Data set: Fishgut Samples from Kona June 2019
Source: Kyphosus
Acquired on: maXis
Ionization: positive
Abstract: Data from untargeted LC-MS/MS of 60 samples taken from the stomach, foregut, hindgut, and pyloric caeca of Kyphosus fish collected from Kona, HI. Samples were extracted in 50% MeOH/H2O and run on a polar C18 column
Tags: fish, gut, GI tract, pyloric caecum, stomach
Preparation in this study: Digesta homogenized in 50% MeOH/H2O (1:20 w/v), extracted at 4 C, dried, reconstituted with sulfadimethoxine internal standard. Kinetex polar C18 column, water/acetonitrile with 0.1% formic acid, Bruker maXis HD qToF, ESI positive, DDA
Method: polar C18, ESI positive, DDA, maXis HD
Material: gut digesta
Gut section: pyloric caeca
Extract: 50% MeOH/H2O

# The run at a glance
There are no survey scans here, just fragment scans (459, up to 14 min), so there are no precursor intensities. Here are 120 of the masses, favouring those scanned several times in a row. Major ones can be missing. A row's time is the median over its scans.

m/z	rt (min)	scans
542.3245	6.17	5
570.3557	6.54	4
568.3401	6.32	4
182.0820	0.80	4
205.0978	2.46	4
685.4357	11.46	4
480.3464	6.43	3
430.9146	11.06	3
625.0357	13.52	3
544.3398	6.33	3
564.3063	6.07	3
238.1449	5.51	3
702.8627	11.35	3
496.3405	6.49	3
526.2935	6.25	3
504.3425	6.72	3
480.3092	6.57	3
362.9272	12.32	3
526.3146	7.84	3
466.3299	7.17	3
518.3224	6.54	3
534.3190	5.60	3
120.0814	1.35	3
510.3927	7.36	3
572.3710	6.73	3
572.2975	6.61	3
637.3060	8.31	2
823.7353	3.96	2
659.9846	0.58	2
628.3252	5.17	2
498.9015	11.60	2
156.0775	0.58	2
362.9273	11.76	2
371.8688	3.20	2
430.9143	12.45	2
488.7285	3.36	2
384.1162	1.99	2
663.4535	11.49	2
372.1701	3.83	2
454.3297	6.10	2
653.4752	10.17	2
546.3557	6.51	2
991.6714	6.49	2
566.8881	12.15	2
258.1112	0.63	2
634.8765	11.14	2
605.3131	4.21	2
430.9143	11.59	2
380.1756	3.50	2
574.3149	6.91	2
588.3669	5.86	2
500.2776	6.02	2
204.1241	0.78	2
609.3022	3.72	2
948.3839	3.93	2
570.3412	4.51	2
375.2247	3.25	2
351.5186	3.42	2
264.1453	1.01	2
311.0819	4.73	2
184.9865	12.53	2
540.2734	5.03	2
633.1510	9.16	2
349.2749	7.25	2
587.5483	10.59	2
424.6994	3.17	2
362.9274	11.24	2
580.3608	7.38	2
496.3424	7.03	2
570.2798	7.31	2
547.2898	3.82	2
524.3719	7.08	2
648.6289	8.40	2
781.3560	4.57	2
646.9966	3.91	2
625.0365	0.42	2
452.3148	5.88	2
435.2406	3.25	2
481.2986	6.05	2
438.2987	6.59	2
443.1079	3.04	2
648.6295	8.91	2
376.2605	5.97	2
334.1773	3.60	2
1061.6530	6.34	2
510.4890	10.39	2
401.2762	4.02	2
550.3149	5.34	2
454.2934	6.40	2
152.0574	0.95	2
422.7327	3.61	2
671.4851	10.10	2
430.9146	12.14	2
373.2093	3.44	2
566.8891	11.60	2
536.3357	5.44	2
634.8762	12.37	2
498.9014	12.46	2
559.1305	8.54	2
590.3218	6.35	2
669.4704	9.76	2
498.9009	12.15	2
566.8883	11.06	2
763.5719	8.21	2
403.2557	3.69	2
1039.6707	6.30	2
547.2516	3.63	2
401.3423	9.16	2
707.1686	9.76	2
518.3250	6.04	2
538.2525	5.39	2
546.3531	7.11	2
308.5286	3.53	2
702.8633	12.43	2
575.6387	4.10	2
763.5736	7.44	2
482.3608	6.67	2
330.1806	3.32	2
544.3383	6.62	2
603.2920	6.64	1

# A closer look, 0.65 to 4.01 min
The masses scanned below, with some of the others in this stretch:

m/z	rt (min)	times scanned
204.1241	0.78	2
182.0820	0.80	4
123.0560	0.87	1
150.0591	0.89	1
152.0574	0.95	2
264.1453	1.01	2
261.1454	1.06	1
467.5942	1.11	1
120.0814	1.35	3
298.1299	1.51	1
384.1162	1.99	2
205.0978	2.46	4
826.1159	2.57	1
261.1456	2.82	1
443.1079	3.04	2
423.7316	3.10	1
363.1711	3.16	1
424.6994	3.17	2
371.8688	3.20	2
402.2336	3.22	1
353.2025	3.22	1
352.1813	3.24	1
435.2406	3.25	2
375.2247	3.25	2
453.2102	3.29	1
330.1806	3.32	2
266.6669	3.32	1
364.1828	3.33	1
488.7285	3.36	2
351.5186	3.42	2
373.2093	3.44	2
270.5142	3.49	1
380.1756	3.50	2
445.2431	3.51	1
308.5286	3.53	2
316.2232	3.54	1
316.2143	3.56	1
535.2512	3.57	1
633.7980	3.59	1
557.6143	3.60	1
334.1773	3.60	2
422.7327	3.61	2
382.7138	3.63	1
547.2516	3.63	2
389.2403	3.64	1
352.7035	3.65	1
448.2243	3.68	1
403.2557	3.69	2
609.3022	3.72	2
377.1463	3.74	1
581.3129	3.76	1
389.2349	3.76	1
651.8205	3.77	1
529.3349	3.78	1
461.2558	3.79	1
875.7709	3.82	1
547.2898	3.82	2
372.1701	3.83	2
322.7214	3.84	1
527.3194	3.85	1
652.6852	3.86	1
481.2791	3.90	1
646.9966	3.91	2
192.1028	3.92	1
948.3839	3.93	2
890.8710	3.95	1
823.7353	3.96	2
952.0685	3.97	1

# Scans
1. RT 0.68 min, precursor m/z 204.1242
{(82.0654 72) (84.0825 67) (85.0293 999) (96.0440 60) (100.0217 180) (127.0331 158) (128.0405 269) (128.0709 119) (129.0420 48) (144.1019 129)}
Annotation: The ion is C9H18NO4+. A better scan would help confirm this. Estimated probability 0.98.
Fragment ions: 82.0654: C5H8N+ loss of C4H10O4; 85.0293: C4H5O2+ loss of C5H13NO2; 96.0440: C5H6NO+; 128.0709: C6H10NO2+ loss of C3H8O2; 144.1019: C7H14NO2+ loss of C2H4O2

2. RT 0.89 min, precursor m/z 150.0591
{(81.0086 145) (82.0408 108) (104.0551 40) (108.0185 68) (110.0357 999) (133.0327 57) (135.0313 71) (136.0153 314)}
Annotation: Best ion formula, uncertain: C5H12NO2S+. Much of the strong signal is not assigned to this ion.

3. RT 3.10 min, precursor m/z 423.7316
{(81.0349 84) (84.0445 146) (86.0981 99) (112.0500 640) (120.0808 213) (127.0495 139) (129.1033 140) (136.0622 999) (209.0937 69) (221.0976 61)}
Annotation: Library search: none. Formula: undetermined. Fragments with one fitting formula: 129.1033 C6H13N2O+, 120.0808 C8H10N+, 84.0445 C4H6NO+. Commonly read as 120.0808 (phenylalanine immonium), though other structures fit.

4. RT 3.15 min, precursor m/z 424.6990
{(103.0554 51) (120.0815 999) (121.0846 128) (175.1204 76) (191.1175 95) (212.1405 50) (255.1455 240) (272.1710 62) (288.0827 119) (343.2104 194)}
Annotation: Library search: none. Formula: undetermined. Fragments with one fitting formula: 120.0815 C8H10N+, 103.0554 C8H7+. Commonly read as 120.0815 (phenylalanine immonium), though other structures fit.

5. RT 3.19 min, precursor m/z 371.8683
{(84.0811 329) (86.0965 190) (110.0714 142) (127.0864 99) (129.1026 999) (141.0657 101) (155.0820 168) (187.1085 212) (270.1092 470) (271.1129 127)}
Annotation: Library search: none. Formula: undetermined. Fragments with one fitting formula: 110.0714 C5H8N3+, 86.0965 C5H12N+, 84.0811 C5H10N+. Commonly read as 86.0965 (leucine or isoleucine immonium), 84.0811 (lysine or pipecolate immonium), though other structures fit.

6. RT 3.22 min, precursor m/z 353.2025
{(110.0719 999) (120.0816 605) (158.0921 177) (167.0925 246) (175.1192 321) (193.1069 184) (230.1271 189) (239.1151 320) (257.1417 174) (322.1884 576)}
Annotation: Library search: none. Formula: undetermined. Fragments with one fitting formula: 120.0816 C8H10N+, 110.0719 C5H8N3+. Commonly read as 120.0816 (phenylalanine immonium), 110.0719 (histidine immonium), though other structures fit.

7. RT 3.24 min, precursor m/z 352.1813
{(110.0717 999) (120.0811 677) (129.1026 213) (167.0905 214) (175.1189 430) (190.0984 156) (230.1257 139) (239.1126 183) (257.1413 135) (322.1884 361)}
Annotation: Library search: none. Formula: undetermined. Fragments with one fitting formula: 120.0811 C8H10N+, 110.0717 C5H8N3+. Commonly read as 120.0811 (phenylalanine immonium), 110.0717 (histidine immonium), though other structures fit.

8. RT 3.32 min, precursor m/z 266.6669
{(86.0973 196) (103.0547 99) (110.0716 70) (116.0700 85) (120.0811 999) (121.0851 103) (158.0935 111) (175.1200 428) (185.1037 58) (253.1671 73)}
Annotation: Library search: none. Formula: undetermined.

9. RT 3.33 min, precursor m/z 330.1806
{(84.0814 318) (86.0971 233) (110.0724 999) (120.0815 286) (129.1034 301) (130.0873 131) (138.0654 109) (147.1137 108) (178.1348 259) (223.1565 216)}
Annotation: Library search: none. Formula: undetermined. Fragments with one fitting formula: 147.1137 C6H15N2O2+, 130.0873 C6H12NO2+, 129.1034 C6H13N2O+, 120.0815 C8H10N+, 86.0971 C5H12N+, 84.0814 C5H10N+. Commonly read as 120.0815 (phenylalanine immonium), 86.0971 (leucine or isoleucine immonium), 84.0814 (lysine or pipecolate immonium), though other structures fit.

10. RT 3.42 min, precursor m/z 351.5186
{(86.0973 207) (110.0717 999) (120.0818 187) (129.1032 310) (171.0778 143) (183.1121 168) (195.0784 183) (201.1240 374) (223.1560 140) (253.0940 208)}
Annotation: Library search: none. Formula: undetermined. Fragments with one fitting formula: 129.1032 C6H13N2O+, 120.0818 C8H10N+, 110.0717 C5H8N3+, 86.0973 C5H12N+. Commonly read as 120.0818 (phenylalanine immonium), 110.0717 (histidine immonium), 86.0973 (leucine or isoleucine immonium), though other structures fit.

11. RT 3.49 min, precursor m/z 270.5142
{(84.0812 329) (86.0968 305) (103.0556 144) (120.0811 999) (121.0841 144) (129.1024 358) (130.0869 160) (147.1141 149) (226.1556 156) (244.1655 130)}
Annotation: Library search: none. Formula: undetermined.

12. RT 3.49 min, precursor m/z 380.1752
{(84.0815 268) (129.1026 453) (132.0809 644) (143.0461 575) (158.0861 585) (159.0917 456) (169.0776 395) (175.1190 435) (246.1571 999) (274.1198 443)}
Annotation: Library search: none. Formula: undetermined. Fragments with one fitting formula: 159.0917 C10H11N2+, 143.0461 C5H7N2O3+, 132.0809 C9H10N+, 84.0815 C5H10N+. Commonly read as 159.0917 (tryptophan immonium), 84.0815 (lysine or pipecolate immonium), though other structures fit.

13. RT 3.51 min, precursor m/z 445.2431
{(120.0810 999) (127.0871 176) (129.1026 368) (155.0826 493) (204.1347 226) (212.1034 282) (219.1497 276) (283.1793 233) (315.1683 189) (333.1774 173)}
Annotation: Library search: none. Formula: undetermined. Fragments with one fitting formula: 120.0810 C8H10N+. Commonly read as 120.0810 (phenylalanine immonium), though other structures fit.

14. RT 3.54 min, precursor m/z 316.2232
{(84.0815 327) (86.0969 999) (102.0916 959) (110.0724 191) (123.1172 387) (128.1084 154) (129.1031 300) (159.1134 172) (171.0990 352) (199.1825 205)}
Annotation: C15H30N3O4+; most likely C15H29N3O4 as [M+H]+. No structure assigned. A better scan would help confirm this. Estimated probability 0.88.
Candidates for C15H29N3O4 [M+H]+, with the chance of each: Leu-Ala-Leu, CC(C)CC(N)C(=O)NC(C)C(=O)NC(CC(C)C)C(=O)O 11%; other 89%
Fragment ions: 84.0815: C5H10N+; 86.0969: C5H12N+; 102.0916: C5H12NO+; 110.0724: C5H8N3+; 123.1172: C9H15+ loss of C6H15N3O4; 128.1084: C7H14NO+ loss of C8H16N2O3; 129.1031: C6H13N2O+ loss of C9H17NO3; 159.1134: C7H15N2O2+ loss of C8H15NO2; 199.1825: C11H23N2O+ loss of C4H7NO3

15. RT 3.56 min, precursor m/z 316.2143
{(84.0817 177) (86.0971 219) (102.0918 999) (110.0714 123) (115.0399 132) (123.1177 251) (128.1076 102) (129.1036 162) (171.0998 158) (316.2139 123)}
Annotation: Best ion formula, uncertain: C16H30NO5+. Estimated probability 0.60.
Candidates for C16H29NO5 [M+H]+, with the chance of each: COC(=O)CCC(=O)OCCN1C(C)(C)CC(O)CC1(C)C 24%; other 76%
Fragment ions: 84.0817: C5H10N+; 86.0971: C5H12N+; 102.0918: C5H12NO+; 115.0399: C5H7O3+; 123.1177: C9H15+ loss of C7H15NO5; 128.1076: C7H14NO+ loss of C9H16O4; 316.2139: C16H30NO5+ precursor

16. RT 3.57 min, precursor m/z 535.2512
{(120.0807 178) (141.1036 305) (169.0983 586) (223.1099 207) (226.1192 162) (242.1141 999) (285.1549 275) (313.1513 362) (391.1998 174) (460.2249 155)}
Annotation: Best ion formula, uncertain: C24H35N6O8+. This spectrum alone may not be enough to confirm it. Estimated probability 0.61.
Candidates for C24H34N6O8 [M+H]+, with the chance of each: CC(NC(=O)CNC(=O)C1CC(O)CN1C(=O)C(N)Cc1ccccc1)C(=O)NC(C)C(=O)NCC(=O)O (in silico) 11%; other 89%
Fragment ions: 120.0807: C8H10N+; 141.1036: C7H13N2O+; 169.0983: C8H13N2O2+; 223.1099: C11H15N2O3+; 226.1192: C10H16N3O3+; 242.1141: C10H16N3O4+; 285.1549: C11H25O8+; 313.1513: C13H21N4O5+; 391.1998: C19H27N4O5+ loss of C5H8N2O3

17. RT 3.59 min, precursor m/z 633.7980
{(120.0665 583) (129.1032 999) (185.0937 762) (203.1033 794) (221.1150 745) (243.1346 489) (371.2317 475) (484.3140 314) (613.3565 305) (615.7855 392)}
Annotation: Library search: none. Formula: undetermined. Fragments with one fitting formula: 129.1032 C6H13N2O+, 120.0665 C4H10NO3+.

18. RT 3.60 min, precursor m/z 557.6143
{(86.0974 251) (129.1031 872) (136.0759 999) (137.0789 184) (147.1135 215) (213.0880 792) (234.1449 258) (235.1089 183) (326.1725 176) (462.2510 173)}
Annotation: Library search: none. Formula: undetermined. Fragments with one fitting formula: 147.1135 C6H15N2O2+, 129.1031 C6H13N2O+, 86.0974 C5H12N+. Commonly read as 86.0974 (leucine or isoleucine immonium), though other structures fit.

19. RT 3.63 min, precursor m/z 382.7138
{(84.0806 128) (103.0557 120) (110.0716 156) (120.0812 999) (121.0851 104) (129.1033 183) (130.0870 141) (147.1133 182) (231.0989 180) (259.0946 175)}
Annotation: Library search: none. Formula: undetermined. Fragments with one fitting formula: 147.1133 C6H15N2O2+, 130.0870 C6H12NO2+, 129.1033 C6H13N2O+, 120.0812 C8H10N+, 110.0716 C5H8N3+, 84.0806 C5H10N+. Commonly read as 120.0812 (phenylalanine immonium), 110.0716 (histidine immonium), though other structures fit.

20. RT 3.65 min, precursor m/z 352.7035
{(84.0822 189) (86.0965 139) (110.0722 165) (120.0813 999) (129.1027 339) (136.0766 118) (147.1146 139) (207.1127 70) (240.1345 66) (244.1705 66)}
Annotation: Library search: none. Formula: undetermined. Fragments with one fitting formula: 136.0766 C8H10NO+, 120.0813 C8H10N+, 86.0965 C5H12N+. Commonly read as 120.0813 (phenylalanine immonium), though other structures fit.

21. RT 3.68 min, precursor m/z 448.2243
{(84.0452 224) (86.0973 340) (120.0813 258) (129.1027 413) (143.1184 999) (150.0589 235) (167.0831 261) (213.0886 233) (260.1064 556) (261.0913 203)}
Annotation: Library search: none. Formula: undetermined. Fragments with one fitting formula: 120.0813 C8H10N+, 86.0973 C5H12N+, 84.0452 C4H6NO+. Commonly read as 120.0813 (phenylalanine immonium), 86.0973 (leucine or isoleucine immonium), 84.0452 (glutamate or glutamine fragment), though other structures fit.

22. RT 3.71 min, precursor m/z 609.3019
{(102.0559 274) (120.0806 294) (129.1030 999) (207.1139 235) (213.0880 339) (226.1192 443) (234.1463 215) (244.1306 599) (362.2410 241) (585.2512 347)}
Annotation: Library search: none. Formula: undetermined. Fragments with one fitting formula: 129.1030 C6H13N2O+, 120.0806 C8H10N+, 102.0559 C4H8NO2+. Commonly read as 120.0806 (phenylalanine immonium), though other structures fit.

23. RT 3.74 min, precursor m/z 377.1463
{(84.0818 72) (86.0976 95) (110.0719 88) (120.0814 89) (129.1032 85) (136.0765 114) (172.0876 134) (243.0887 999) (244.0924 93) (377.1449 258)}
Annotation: Likely Riboflavin, Cc1cc2nc3c(=O)[nH]c(=O)nc-3n(CC(O)C(O)C(O)CO)c2cc1C (C17H20N4O6, [M+H]+). Estimated probability 0.88. Likely class: Pteridines and derivatives.
Candidates for C17H20N4O6 [M+H]+, with the chance of each: Riboflavin, Cc1cc2nc3c(=O)[nH]c(=O)nc-3n(CC(O)C(O)C(O)CO)c2cc1C 88%; other 12%
Fragment ions: 84.0818: C5H10N+; 86.0976: C5H12N+; 110.0719: C5H8N3+; 120.0814: C8H10N+; 129.1032: C6H13N2O+; 136.0765: C8H10NO+; 172.0876: C10H10N3+; 377.1449: C17H21N4O6+ precursor

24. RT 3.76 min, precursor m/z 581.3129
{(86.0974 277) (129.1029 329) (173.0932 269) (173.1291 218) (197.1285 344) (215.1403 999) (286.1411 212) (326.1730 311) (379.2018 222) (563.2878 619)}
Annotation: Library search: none. Formula: undetermined. Fragments with one fitting formula: 129.1029 C6H13N2O+, 86.0974 C5H12N+. Commonly read as 86.0974 (leucine or isoleucine immonium), though other structures fit.

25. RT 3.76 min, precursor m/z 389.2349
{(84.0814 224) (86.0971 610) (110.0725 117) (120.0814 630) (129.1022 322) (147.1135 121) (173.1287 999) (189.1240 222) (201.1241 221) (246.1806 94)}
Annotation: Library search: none. Formula: undetermined. Fragments with one fitting formula: 147.1135 C6H15N2O2+, 120.0814 C8H10N+, 86.0971 C5H12N+, 84.0814 C5H10N+. Commonly read as 120.0814 (phenylalanine immonium), 86.0971 (leucine or isoleucine immonium), 84.0814 (lysine or pipecolate immonium), though other structures fit.

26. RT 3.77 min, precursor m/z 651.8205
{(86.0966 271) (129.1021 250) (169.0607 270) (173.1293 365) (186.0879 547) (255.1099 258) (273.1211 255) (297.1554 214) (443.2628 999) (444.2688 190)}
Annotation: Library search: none. Formula: undetermined. Fragments with one fitting formula: 86.0966 C5H12N+. Commonly read as 86.0966 (leucine or isoleucine immonium), though other structures fit.

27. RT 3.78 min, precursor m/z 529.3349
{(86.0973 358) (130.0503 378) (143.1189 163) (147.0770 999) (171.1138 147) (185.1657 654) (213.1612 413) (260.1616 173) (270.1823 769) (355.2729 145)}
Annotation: C24H45N6O7+; most likely C24H44N6O7 as [M+H]+. No structure assigned. Estimated probability 0.88. Likely class: Polypeptides.
Fragment ions: 86.0973: C5H12N+; 130.0503: C5H8NO3+; 143.1189: C7H15N2O+; 147.0770: C5H11N2O3+; 171.1138: C8H15N2O2+; 185.1657: C10H21N2O+; 213.1612: C11H21N2O2+; 260.1616: C11H22N3O4+; 270.1823: C13H24N3O3+; 355.2729: C18H35N4O3+ loss of C6H10N2O4

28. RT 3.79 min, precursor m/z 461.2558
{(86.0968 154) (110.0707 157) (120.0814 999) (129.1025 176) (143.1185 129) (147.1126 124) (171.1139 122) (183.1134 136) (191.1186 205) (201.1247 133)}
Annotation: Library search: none. Formula: undetermined. Fragments with one fitting formula: 171.1139 C8H15N2O2+, 120.0814 C8H10N+, 86.0968 C5H12N+. Commonly read as 120.0814 (phenylalanine immonium), 86.0968 (leucine or isoleucine immonium), though other structures fit.

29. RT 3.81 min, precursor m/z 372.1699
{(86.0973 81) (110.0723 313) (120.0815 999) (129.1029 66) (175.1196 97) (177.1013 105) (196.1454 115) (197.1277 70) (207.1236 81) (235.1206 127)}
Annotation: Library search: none. Formula: undetermined. Fragments with one fitting formula: 129.1029 C6H13N2O+, 120.0815 C8H10N+, 86.0973 C5H12N+. Commonly read as 120.0815 (phenylalanine immonium), though other structures fit.

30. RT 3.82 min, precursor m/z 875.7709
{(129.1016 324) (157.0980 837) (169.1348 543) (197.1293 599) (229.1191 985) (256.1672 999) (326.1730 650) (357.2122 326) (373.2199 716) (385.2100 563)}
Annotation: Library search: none. Formula: undetermined. Fragments with one fitting formula: 169.1348 C9H17N2O+, 157.0980 C7H13N2O2+.

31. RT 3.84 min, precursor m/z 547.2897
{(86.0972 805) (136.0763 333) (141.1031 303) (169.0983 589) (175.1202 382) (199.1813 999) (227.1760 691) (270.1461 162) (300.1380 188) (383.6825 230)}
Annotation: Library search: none. Formula: undetermined. Fragments with one fitting formula: 141.1031 C7H13N2O+, 86.0972 C5H12N+. Commonly read as 86.0972 (leucine or isoleucine immonium), though other structures fit.

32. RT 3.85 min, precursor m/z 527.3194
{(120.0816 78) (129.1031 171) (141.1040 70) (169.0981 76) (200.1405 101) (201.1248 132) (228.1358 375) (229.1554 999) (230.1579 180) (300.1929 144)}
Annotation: C24H43N6O7+; most likely C24H42N6O7 as [M+H]+. No structure assigned. Estimated probability 0.81.
Fragment ions: 120.0816: C8H10N+; 129.1031: C6H13N2O+; 169.0981: C8H13N2O2+; 200.1405: C9H18N3O2+; 201.1248: C9H17N2O3+; 228.1358: C10H18N3O3+; 229.1554: C11H21N2O3+; 300.1929: C14H26N3O4+

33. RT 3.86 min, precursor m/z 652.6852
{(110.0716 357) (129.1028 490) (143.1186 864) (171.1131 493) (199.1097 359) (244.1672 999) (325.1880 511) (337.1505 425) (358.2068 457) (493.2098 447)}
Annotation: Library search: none. Formula: undetermined. Fragments with one fitting formula: 143.1186 C7H15N2O+, 110.0716 C5H8N3+. Commonly read as 110.0716 (histidine immonium), though other structures fit.

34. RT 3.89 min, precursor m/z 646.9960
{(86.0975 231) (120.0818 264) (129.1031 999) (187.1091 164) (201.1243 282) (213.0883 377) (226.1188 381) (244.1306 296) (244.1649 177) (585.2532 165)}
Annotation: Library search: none. Formula: undetermined. Fragments with one fitting formula: 129.1031 C6H13N2O+, 120.0818 C8H10N+, 86.0975 C5H12N+. Commonly read as 120.0818 (phenylalanine immonium), 86.0975 (leucine or isoleucine immonium), though other structures fit.

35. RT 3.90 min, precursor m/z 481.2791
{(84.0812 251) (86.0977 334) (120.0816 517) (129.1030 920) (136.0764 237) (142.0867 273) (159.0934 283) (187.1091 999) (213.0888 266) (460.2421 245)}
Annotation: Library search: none. Formula: undetermined. Fragments with one fitting formula: 136.0764 C8H10NO+, 129.1030 C6H13N2O+, 120.0816 C8H10N+, 86.0977 C5H12N+, 84.0812 C5H10N+. Commonly read as 136.0764 (tyrosine immonium), 120.0816 (phenylalanine immonium), 86.0977 (leucine or isoleucine immonium), though other structures fit.

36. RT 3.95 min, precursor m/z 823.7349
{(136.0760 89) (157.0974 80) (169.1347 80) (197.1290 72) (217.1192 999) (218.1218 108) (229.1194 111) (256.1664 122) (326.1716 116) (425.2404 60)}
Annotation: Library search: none. Formula: undetermined. Fragments with one fitting formula: 169.1347 C9H17N2O+.

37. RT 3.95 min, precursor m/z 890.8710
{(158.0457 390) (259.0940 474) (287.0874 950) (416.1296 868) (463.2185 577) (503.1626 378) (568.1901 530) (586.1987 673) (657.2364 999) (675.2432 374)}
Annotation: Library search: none. Formula: undetermined.

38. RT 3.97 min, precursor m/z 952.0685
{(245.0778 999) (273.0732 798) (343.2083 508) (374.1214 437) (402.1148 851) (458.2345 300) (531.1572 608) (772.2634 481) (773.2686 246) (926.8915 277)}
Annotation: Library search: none. Formula: undetermined.

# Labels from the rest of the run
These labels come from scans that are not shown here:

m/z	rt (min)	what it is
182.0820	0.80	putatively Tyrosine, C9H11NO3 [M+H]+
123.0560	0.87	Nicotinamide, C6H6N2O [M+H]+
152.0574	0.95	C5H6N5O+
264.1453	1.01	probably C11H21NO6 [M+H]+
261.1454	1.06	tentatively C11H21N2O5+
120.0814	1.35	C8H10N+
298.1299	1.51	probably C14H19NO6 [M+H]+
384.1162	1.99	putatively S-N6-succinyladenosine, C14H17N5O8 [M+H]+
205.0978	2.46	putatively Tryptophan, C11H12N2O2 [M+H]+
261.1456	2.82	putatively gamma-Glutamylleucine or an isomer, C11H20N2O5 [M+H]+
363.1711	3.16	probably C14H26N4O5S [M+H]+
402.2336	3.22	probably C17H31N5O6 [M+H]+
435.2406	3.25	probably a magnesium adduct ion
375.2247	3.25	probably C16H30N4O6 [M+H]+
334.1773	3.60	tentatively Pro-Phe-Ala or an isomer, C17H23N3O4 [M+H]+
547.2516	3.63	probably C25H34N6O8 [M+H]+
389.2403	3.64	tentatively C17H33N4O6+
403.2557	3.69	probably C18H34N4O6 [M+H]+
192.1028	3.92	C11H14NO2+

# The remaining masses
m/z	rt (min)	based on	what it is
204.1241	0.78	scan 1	probably C9H18NO4+
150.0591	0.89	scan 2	tentatively C5H12NO2S+ (the spectrum may be mixed)
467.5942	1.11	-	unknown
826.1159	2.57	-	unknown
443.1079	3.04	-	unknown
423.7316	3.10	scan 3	unknown
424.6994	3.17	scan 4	unknown
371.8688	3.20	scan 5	unknown
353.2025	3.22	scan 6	unknown
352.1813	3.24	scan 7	unknown
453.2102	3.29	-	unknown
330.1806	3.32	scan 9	unknown
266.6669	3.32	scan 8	unknown
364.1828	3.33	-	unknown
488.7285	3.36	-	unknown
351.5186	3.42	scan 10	unknown
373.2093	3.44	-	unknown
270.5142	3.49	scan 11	unknown
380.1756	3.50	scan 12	unknown
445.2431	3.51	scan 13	unknown
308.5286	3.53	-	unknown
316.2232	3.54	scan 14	probably C15H29N3O4 [M+H]+
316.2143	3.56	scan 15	tentatively C16H30NO5+
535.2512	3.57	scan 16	tentatively C24H35N6O8+
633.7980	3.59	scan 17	unknown
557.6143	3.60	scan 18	unknown
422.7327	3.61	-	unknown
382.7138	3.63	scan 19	unknown
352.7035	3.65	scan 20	unknown
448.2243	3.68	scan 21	unknown
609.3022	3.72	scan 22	unknown
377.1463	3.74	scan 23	likely Riboflavin, C17H20N4O6 [M+H]+
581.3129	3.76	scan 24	unknown
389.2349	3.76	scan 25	unknown
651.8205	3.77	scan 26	unknown
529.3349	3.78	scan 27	probably C24H44N6O7 [M+H]+
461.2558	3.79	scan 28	unknown
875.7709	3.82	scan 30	unknown
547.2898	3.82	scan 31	unknown
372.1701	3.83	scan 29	unknown
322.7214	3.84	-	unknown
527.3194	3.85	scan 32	probably C24H42N6O7 [M+H]+
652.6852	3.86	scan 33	unknown
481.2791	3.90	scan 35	unknown
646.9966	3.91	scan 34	unknown
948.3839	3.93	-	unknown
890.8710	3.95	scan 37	unknown
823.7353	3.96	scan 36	unknown
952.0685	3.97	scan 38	unknown